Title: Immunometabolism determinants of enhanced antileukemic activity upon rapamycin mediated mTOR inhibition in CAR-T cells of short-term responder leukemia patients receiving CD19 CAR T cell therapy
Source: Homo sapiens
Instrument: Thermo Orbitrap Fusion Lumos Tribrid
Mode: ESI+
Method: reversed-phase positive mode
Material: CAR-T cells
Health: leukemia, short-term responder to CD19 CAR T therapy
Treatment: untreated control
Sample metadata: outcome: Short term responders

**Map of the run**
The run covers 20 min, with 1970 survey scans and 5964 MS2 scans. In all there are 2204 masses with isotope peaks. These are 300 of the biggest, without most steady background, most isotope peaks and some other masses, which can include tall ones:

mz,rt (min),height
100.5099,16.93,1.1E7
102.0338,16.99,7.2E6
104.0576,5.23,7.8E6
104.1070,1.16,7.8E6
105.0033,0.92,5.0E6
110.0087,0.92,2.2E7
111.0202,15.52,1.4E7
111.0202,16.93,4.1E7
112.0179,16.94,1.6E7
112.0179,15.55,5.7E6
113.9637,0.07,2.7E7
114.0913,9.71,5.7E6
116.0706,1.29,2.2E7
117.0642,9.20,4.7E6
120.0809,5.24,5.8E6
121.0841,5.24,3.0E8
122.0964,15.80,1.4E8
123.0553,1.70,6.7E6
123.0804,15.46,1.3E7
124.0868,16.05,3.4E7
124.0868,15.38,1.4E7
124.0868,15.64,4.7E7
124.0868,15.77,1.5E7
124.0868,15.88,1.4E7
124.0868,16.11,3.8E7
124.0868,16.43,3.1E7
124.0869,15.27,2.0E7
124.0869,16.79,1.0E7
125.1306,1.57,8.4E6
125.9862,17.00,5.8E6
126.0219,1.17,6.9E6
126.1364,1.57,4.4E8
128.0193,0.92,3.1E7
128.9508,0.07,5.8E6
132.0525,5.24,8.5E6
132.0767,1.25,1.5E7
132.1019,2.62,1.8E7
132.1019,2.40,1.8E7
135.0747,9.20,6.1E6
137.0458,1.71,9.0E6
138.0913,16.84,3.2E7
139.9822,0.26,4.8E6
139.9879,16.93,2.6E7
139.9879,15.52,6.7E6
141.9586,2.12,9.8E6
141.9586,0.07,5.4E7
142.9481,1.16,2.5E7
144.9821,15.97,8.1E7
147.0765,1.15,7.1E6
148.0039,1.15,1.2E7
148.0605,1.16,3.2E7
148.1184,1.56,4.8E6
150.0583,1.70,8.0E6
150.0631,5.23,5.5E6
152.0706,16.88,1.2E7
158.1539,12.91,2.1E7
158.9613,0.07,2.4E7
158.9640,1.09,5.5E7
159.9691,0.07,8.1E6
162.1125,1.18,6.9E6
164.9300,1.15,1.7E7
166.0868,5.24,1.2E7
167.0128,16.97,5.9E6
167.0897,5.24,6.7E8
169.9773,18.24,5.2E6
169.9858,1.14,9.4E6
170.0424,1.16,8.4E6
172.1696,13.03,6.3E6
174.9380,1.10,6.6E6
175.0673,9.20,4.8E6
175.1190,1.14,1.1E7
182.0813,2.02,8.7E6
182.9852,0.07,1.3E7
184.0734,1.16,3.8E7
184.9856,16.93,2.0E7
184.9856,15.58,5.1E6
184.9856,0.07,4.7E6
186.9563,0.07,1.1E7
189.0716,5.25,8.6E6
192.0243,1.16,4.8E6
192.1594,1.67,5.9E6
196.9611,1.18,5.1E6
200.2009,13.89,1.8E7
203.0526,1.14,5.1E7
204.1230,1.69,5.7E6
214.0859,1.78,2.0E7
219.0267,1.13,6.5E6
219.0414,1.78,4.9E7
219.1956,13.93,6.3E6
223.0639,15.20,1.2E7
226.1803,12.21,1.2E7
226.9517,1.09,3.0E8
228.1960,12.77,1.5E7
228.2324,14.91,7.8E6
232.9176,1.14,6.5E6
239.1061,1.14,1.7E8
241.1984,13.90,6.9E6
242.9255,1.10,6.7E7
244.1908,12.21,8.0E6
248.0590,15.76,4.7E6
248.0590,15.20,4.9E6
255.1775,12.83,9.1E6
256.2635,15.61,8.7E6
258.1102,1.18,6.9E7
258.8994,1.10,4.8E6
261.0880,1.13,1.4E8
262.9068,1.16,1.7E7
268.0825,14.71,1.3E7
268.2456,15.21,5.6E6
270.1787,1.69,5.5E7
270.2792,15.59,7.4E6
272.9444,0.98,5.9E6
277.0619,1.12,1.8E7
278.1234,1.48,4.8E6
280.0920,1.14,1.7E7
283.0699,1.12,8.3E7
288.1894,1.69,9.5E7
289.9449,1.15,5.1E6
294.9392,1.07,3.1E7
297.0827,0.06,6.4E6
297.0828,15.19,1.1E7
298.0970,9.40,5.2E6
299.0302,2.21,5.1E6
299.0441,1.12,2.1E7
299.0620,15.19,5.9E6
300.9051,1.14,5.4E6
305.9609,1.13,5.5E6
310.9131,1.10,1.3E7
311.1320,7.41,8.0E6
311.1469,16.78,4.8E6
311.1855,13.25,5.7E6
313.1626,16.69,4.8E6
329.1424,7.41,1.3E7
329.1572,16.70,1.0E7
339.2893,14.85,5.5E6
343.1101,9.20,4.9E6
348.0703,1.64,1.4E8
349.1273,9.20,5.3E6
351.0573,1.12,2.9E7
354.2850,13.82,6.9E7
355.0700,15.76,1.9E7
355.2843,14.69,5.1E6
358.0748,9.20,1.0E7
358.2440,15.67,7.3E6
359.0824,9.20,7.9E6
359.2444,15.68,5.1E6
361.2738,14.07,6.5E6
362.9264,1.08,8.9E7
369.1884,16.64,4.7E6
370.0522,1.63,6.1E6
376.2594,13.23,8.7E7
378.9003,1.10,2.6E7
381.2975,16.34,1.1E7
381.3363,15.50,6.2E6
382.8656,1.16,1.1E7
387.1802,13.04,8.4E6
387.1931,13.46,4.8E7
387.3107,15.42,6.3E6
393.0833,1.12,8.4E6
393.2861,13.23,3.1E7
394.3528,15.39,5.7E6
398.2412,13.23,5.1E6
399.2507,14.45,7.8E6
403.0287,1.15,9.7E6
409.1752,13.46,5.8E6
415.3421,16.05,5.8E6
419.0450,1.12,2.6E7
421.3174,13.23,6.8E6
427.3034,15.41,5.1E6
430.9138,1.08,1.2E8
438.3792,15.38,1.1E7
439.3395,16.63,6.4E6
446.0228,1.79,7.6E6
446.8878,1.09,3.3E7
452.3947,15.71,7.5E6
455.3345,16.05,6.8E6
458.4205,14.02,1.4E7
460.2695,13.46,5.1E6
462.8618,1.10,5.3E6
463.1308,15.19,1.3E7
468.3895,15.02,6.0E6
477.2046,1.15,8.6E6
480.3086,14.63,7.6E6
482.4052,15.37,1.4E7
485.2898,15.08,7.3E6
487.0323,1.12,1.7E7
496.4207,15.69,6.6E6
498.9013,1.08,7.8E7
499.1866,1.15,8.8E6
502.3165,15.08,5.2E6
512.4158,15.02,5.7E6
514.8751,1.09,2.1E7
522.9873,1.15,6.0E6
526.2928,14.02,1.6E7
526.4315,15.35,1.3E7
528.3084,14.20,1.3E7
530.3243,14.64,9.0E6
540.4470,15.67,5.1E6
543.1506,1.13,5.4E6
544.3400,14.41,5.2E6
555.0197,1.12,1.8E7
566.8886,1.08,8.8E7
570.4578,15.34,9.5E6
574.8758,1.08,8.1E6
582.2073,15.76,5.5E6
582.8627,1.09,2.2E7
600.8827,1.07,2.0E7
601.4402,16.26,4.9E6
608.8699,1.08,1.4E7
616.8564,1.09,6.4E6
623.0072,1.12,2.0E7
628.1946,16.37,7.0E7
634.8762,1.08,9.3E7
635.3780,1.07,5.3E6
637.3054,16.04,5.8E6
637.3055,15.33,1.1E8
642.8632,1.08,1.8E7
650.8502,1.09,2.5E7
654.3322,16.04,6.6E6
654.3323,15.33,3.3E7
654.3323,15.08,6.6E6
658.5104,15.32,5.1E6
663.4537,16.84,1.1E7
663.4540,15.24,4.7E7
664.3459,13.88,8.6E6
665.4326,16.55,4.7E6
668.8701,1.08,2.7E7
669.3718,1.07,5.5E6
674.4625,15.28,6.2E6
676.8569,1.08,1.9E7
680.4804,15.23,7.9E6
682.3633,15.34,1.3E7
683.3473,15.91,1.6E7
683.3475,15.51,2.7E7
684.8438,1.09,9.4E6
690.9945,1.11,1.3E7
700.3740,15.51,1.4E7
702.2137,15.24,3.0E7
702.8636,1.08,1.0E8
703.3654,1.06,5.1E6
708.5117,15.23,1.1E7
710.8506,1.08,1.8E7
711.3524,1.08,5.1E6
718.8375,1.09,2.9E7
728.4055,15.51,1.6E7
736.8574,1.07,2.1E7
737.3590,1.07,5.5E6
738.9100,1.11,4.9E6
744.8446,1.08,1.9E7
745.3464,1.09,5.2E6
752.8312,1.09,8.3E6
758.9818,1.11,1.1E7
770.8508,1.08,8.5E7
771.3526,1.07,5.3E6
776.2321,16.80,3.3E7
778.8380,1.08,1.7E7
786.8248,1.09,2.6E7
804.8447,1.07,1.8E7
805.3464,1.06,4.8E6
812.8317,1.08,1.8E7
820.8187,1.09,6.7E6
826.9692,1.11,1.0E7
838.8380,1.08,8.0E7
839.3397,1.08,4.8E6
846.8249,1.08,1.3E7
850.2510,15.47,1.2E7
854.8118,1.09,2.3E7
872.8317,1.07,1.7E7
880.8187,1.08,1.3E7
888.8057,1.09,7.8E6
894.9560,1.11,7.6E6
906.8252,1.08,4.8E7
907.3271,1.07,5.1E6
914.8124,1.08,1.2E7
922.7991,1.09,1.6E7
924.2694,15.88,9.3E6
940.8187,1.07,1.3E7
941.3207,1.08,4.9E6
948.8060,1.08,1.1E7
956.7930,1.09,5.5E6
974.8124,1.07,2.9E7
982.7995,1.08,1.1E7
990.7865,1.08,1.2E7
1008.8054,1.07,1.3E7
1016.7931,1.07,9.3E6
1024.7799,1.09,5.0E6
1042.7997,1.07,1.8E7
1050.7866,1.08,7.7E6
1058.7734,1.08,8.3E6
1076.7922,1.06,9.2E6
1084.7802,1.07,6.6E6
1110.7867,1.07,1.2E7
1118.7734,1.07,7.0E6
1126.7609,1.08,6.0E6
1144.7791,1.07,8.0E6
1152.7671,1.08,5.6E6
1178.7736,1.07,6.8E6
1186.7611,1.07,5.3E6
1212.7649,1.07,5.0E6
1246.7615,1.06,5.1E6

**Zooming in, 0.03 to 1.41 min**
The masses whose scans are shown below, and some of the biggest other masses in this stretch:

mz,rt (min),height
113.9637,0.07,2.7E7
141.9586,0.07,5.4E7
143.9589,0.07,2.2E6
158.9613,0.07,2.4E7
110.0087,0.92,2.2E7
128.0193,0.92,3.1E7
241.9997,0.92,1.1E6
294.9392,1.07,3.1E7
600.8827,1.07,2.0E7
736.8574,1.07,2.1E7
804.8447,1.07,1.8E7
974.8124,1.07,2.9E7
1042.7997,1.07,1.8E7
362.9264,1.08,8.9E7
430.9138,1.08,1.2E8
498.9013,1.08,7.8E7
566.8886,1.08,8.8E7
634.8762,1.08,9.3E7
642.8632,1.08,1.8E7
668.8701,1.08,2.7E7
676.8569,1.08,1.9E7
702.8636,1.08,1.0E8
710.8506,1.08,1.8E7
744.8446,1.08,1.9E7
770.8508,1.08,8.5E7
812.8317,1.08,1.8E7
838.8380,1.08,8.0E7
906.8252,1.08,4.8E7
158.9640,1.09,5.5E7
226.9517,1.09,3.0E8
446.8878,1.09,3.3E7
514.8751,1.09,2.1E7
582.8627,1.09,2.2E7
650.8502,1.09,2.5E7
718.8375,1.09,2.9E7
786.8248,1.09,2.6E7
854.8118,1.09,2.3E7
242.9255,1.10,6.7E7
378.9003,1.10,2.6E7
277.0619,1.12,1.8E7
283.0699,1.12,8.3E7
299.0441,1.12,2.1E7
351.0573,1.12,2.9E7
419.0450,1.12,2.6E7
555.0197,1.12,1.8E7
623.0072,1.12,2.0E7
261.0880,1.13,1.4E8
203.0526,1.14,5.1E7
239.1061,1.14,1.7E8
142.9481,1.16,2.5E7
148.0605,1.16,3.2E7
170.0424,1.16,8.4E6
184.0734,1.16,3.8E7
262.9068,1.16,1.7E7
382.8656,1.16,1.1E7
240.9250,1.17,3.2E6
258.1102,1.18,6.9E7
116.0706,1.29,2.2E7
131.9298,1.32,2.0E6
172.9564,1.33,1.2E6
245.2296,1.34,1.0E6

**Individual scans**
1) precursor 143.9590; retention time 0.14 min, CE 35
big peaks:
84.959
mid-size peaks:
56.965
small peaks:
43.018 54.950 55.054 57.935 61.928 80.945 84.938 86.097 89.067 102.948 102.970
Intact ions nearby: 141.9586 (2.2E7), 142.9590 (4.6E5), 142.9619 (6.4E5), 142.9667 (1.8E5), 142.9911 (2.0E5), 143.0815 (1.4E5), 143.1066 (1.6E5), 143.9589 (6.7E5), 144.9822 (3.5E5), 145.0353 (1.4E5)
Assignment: Likely inorganic or metal-containing ion. Estimated probability 0.80.

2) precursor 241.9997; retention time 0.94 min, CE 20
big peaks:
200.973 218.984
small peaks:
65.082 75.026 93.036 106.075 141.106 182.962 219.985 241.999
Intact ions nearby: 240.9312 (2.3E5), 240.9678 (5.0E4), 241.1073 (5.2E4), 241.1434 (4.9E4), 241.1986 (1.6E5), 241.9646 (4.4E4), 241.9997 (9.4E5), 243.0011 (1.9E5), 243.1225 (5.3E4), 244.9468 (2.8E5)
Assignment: Likely inorganic or metal-containing ion. Estimated probability 0.80.

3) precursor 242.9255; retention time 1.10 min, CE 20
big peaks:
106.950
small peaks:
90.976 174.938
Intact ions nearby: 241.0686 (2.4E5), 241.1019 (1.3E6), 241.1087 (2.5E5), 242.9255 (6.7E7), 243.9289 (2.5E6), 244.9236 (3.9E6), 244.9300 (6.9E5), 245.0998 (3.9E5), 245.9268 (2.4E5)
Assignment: Likely salt cluster ion: C3H3O6Na3K+. Estimated probability 0.97.

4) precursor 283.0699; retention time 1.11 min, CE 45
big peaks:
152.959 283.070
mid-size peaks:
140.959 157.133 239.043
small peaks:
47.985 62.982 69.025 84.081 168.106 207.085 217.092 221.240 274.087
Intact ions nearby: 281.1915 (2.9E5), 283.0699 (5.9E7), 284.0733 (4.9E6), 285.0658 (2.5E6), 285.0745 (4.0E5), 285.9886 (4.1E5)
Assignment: Small ions: 84.081 C5H10N+.

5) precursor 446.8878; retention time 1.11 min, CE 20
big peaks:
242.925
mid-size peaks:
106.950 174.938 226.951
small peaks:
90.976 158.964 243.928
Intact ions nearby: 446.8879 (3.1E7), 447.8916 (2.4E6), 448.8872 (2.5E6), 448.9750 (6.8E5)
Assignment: Likely inorganic or metal-containing ion. Estimated probability 0.80.

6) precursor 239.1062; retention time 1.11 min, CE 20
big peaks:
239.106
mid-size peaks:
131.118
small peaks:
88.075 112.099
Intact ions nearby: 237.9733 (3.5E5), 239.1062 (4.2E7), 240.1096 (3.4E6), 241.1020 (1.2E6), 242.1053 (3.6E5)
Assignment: Likely 4-(2-Hydroxyethyl)-1-piperazineethanesulfonic acid, O=S(=O)(O)CCN1CCN(CCO)CC1 (C8H18N2O4S, [M+H]+). Estimated probability 0.87. Class: Diazinanes.
Ranked candidates for C8H18N2O4S [M+H]+: 4-(2-Hydroxyethyl)-1-piperazineethanesulfonic acid, O=S(=O)(O)CCN1CCN(CCO)CC1, p=87%; none of these, p=13%
Peak formulas, by exact mass: 88.075 C4H10NO+; 131.118 C6H15N2O+ (*N1CCN(CCO)CC1); 239.106 precursor

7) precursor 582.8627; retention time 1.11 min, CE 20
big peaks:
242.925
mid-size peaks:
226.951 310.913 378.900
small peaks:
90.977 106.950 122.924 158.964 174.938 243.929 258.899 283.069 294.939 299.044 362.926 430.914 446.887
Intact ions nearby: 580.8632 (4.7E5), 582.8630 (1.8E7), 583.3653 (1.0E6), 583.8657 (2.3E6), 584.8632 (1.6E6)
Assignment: Likely inorganic or metal-containing ion. Estimated probability 0.80.

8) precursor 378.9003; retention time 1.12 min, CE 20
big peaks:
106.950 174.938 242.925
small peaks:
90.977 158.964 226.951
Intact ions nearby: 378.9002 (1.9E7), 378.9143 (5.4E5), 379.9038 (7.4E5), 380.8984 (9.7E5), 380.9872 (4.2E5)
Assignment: Likely inorganic or metal-containing ion. Estimated probability 0.80.

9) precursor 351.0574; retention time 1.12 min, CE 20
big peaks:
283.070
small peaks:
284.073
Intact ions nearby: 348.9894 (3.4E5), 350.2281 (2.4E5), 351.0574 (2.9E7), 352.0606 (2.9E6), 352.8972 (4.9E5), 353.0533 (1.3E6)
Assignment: Likely inorganic or metal-containing ion. A better scan would help confirm this. Estimated probability 0.78.

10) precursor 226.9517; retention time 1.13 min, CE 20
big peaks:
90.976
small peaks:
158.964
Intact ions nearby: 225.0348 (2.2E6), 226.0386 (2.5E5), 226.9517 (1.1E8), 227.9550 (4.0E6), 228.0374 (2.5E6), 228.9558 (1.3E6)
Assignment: Likely salt cluster ion. Estimated probability 0.97.

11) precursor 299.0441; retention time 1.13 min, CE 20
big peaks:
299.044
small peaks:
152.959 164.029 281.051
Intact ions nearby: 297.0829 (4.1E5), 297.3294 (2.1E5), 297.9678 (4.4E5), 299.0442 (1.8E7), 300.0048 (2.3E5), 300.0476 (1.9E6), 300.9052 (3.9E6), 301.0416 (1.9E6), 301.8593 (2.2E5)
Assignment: Composition C8H17KN2NaO4S+; not identified further. This ion alone may not settle the call.

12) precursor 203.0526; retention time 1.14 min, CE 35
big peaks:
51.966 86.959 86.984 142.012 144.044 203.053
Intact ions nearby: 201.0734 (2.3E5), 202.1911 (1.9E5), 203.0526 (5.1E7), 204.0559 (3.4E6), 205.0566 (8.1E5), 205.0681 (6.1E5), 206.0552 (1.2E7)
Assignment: Ion formula probably C6H12NaO6+. Some main peaks are unassigned, so the spectrum may be mixed.

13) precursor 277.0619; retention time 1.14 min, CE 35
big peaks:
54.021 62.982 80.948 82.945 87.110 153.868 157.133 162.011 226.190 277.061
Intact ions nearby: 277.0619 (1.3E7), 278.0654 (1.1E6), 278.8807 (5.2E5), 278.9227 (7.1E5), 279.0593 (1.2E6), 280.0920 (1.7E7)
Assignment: Appears at about the same time as scan 6, and the two masses fit one molecule, C8H18N2O4S, as [M+H]+ there and [M+K]+ here. That would make the ion C8H18KN2O4S+.

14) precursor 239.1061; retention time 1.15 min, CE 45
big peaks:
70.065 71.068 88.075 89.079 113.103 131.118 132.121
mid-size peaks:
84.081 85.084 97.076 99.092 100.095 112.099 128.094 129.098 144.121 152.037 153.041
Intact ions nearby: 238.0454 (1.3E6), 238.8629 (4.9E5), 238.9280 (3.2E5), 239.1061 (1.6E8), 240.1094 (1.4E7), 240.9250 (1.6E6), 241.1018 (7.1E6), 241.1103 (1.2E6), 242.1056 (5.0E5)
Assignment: Best structure, with high confidence: 4-(2-Hydroxyethyl)-1-piperazineethanesulfonic acid, O=S(=O)(O)CCN1CCN(CCO)CC1 (C8H18N2O4S, [M+H]+). Some main peaks are unassigned, so the spectrum may be mixed.

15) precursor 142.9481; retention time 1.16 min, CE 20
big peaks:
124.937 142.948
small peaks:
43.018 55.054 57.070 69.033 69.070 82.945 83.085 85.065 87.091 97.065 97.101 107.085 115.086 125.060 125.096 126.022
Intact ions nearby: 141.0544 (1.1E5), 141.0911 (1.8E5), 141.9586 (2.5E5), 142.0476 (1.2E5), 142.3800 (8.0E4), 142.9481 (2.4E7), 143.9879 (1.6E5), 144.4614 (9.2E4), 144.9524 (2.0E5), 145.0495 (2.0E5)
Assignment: Precursor loses H2O to 124.937.

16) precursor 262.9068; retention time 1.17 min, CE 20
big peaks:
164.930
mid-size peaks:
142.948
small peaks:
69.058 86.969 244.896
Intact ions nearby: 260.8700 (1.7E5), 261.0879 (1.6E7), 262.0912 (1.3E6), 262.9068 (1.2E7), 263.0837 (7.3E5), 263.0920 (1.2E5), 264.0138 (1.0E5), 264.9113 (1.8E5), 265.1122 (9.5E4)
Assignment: Likely inorganic or metal-containing ion. Estimated probability 0.80.

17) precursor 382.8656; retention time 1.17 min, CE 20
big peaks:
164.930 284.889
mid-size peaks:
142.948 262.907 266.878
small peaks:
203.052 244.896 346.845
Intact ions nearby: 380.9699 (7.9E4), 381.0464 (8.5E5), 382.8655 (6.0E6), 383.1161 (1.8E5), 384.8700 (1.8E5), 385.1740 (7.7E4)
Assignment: Likely inorganic or metal-containing ion. Estimated probability 0.80.

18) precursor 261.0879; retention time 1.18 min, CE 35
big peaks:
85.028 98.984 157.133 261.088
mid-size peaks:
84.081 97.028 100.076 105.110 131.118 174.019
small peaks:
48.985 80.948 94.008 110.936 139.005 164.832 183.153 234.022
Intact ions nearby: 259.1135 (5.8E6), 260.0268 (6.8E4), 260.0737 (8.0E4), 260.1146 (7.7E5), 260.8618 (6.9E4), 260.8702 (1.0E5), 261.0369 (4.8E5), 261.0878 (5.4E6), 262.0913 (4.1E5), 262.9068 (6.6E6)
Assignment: Elutes with scan 6, and together they fit one molecule, C8H18N2O4S, as [M+H]+ there and [M+Na]+ here. Likely 4-(2-Hydroxyethyl)-1-piperazineethanesulfonic acid, O=S(=O)(O)CCN1CCN(CCO)CC1 (C8H18N2O4S, [M+Na]+). Estimated probability 0.81.
Ranked candidates for C8H18N2O4S [M+Na]+: 4-(2-Hydroxyethyl)-1-piperazineethanesulfonic acid, O=S(=O)(O)CCN1CCN(CCO)CC1, p=81%; none of these, p=19%
Peak formulas, by exact mass: 84.081 C5H10N+; 85.028 C4H5O2+; 97.028 C5H5O2+; 100.076 C5H10NO+; 131.118 C6H15N2O+ (*N1CCN(CCO)CC1); 139.005 C3H7O4S+; 157.133 C8H17N2O+ (*CCN1CCN(CCO)CC1); 174.019 C4H9NNaO3S+ loss of C4H9NO; 261.088 precursor

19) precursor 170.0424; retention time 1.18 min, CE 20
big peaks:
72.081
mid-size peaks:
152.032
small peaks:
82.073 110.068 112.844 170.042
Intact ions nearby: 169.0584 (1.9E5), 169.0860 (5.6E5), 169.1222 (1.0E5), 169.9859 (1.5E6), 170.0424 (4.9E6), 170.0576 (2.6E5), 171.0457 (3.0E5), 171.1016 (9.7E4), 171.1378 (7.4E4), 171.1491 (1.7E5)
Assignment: Composition C5H9NNaO4+; not identified further. A better scan would help confirm this. Some main peaks are unassigned, so the spectrum may be mixed.

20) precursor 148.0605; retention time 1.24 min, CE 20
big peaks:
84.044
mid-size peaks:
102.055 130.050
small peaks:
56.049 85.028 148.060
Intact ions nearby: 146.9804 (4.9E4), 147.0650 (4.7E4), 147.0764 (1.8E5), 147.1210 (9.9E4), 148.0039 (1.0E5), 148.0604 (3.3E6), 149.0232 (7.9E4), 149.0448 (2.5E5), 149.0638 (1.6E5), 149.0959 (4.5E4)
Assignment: Comes out with scan 19, and together they fit one molecule, C5H9NO4, as [M+Na]+ there and [M+H]+ here. [M+H]+ of glutamic acid (C5H9NO4); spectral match. NC(CCC(=O)O)C(=O)O Isomers are not excluded. Compound class: Carboxylic acids and derivatives.
Peak formulas, by exact mass: 56.049 C3H6N+ loss of C2H4O4; 84.044 C4H6NO+ loss of CH2O2 + H2O; 85.028 C4H5O2+ loss of CH5NO2; 102.055 C4H8NO2+ loss of CH2O2; 130.050 C5H8NO3+ loss of H2O; 148.060 precursor

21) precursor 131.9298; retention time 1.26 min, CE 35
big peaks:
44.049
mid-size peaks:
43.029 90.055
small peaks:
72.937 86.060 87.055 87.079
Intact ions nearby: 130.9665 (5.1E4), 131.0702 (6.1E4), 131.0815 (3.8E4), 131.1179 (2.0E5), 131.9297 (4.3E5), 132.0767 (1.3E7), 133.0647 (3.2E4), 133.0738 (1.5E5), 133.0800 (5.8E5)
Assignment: Not annotated. The spectrum may be mixed.

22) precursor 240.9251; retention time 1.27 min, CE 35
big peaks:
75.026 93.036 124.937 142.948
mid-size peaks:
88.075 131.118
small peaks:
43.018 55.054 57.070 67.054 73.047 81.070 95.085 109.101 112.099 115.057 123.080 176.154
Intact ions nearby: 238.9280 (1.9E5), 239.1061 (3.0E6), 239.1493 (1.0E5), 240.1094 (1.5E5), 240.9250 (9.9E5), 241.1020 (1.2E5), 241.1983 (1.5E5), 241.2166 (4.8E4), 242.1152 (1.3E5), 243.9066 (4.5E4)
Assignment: Precursor loses H3PO4 to 142.948.

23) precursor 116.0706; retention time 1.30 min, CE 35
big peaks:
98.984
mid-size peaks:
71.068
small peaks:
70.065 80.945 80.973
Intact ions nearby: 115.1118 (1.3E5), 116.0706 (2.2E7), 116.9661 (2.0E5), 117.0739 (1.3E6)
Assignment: Composition C5H10NO2+; not identified further. Some main peaks are unassigned, so the spectrum may be mixed.

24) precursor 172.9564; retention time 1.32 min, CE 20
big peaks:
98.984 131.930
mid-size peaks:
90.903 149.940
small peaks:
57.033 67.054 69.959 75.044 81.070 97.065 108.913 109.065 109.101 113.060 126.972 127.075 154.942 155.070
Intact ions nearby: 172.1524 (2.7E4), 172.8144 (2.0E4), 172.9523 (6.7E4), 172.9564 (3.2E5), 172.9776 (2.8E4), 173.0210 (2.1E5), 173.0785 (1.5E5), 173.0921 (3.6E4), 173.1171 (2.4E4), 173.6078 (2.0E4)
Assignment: Likely inorganic or metal-containing ion. Estimated probability 0.80. The spectrum may be mixed.

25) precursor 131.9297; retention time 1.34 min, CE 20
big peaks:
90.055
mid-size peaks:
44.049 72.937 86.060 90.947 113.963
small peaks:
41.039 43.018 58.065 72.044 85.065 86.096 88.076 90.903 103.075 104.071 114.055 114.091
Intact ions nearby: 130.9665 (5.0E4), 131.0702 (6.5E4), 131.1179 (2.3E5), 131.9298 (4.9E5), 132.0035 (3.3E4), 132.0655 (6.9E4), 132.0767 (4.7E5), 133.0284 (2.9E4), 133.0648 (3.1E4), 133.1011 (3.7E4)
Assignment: No annotation. The spectrum may be mixed.

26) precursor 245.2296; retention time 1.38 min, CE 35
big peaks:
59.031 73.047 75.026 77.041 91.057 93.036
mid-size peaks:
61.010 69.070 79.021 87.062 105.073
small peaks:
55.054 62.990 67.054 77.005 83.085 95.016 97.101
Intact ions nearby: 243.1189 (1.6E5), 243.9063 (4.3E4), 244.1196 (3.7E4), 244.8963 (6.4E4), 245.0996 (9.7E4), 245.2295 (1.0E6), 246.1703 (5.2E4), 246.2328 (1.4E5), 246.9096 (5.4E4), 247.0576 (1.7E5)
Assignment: Tentative formulas, best first: C15H33S+ 0.10.

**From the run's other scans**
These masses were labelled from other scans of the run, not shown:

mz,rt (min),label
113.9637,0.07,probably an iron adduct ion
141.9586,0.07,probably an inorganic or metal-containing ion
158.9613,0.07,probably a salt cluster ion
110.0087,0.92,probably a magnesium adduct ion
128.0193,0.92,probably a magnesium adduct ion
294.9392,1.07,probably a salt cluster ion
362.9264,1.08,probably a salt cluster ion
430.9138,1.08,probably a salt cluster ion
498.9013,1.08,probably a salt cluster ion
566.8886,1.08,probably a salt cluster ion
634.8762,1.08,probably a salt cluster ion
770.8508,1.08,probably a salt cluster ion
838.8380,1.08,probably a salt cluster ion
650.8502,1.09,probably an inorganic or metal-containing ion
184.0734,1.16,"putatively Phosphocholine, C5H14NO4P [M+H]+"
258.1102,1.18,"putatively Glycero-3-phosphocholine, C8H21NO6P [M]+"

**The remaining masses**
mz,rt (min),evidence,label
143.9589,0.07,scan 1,probably an inorganic or metal-containing ion
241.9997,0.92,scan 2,probably an inorganic or metal-containing ion
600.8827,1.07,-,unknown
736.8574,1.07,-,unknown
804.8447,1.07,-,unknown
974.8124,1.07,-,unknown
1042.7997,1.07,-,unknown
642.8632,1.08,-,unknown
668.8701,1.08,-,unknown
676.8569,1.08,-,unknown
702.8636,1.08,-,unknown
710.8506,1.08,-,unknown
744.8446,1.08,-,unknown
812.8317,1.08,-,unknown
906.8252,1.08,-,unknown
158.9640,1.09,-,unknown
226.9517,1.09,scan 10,probably a salt cluster ion
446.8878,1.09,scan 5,probably an inorganic or metal-containing ion
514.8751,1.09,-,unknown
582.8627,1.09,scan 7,probably an inorganic or metal-containing ion
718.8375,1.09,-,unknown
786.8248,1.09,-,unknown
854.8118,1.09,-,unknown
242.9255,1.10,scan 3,probably a salt cluster ion
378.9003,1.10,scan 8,probably an inorganic or metal-containing ion
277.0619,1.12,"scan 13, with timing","probably [M+K]+ of the molecule that gives 239.1061 (C8H18N2O4S), usually a lab contaminant"
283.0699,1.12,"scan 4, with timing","probably [M+2Na-H]+ of the molecule that gives 239.1061 (C8H18N2O4S), usually a lab contaminant"
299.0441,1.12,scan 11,probably C8H17KN2NaO4S+
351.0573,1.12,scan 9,probably an inorganic or metal-containing ion
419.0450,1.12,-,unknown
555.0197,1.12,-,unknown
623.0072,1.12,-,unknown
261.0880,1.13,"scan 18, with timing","probably [M+Na]+ of the molecule that gives 239.1061 (C8H18N2O4S), usually a lab contaminant"
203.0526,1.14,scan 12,tentatively C6H12NaO6+ (the spectrum may be mixed)
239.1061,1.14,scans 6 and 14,"likely 4-(2-Hydroxyethyl)-1-piperazineethanesulfonic acid, C8H18N2O4S [M+H]+, usually a lab contaminant"
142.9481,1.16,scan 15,unknown
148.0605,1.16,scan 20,"putatively glutamic acid, C5H9NO4 [M+H]+"
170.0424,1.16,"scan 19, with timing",probably [M+Na]+ of the molecule that gives 148.0605 (putatively glutamic acid)
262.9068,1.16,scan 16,probably an inorganic or metal-containing ion
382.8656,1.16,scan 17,probably an inorganic or metal-containing ion
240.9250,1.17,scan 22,unknown
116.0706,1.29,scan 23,probably C5H10NO2+ (the spectrum may be mixed)
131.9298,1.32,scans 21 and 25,unknown
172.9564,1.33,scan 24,probably an inorganic or metal-containing ion
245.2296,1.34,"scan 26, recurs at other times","unknown (perhaps background, or a peak's tail)"

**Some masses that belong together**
- At 1.14 min, 4 masses probably come from one molecule, likely 4-(2-Hydroxyethyl)-1-piperazineethanesulfonic acid (C8H18N2O4S), usually a lab contaminant: 239.1061 [M+H]+, 261.0880 [M+Na]+, 277.0619 [M+K]+ and 283.0699 [M+2Na-H]+.
- At 1.16 min, 2 masses probably come from one molecule, putatively glutamic acid (C5H9NO4): 148.0605 [M+H]+ and 170.0424 [M+Na]+.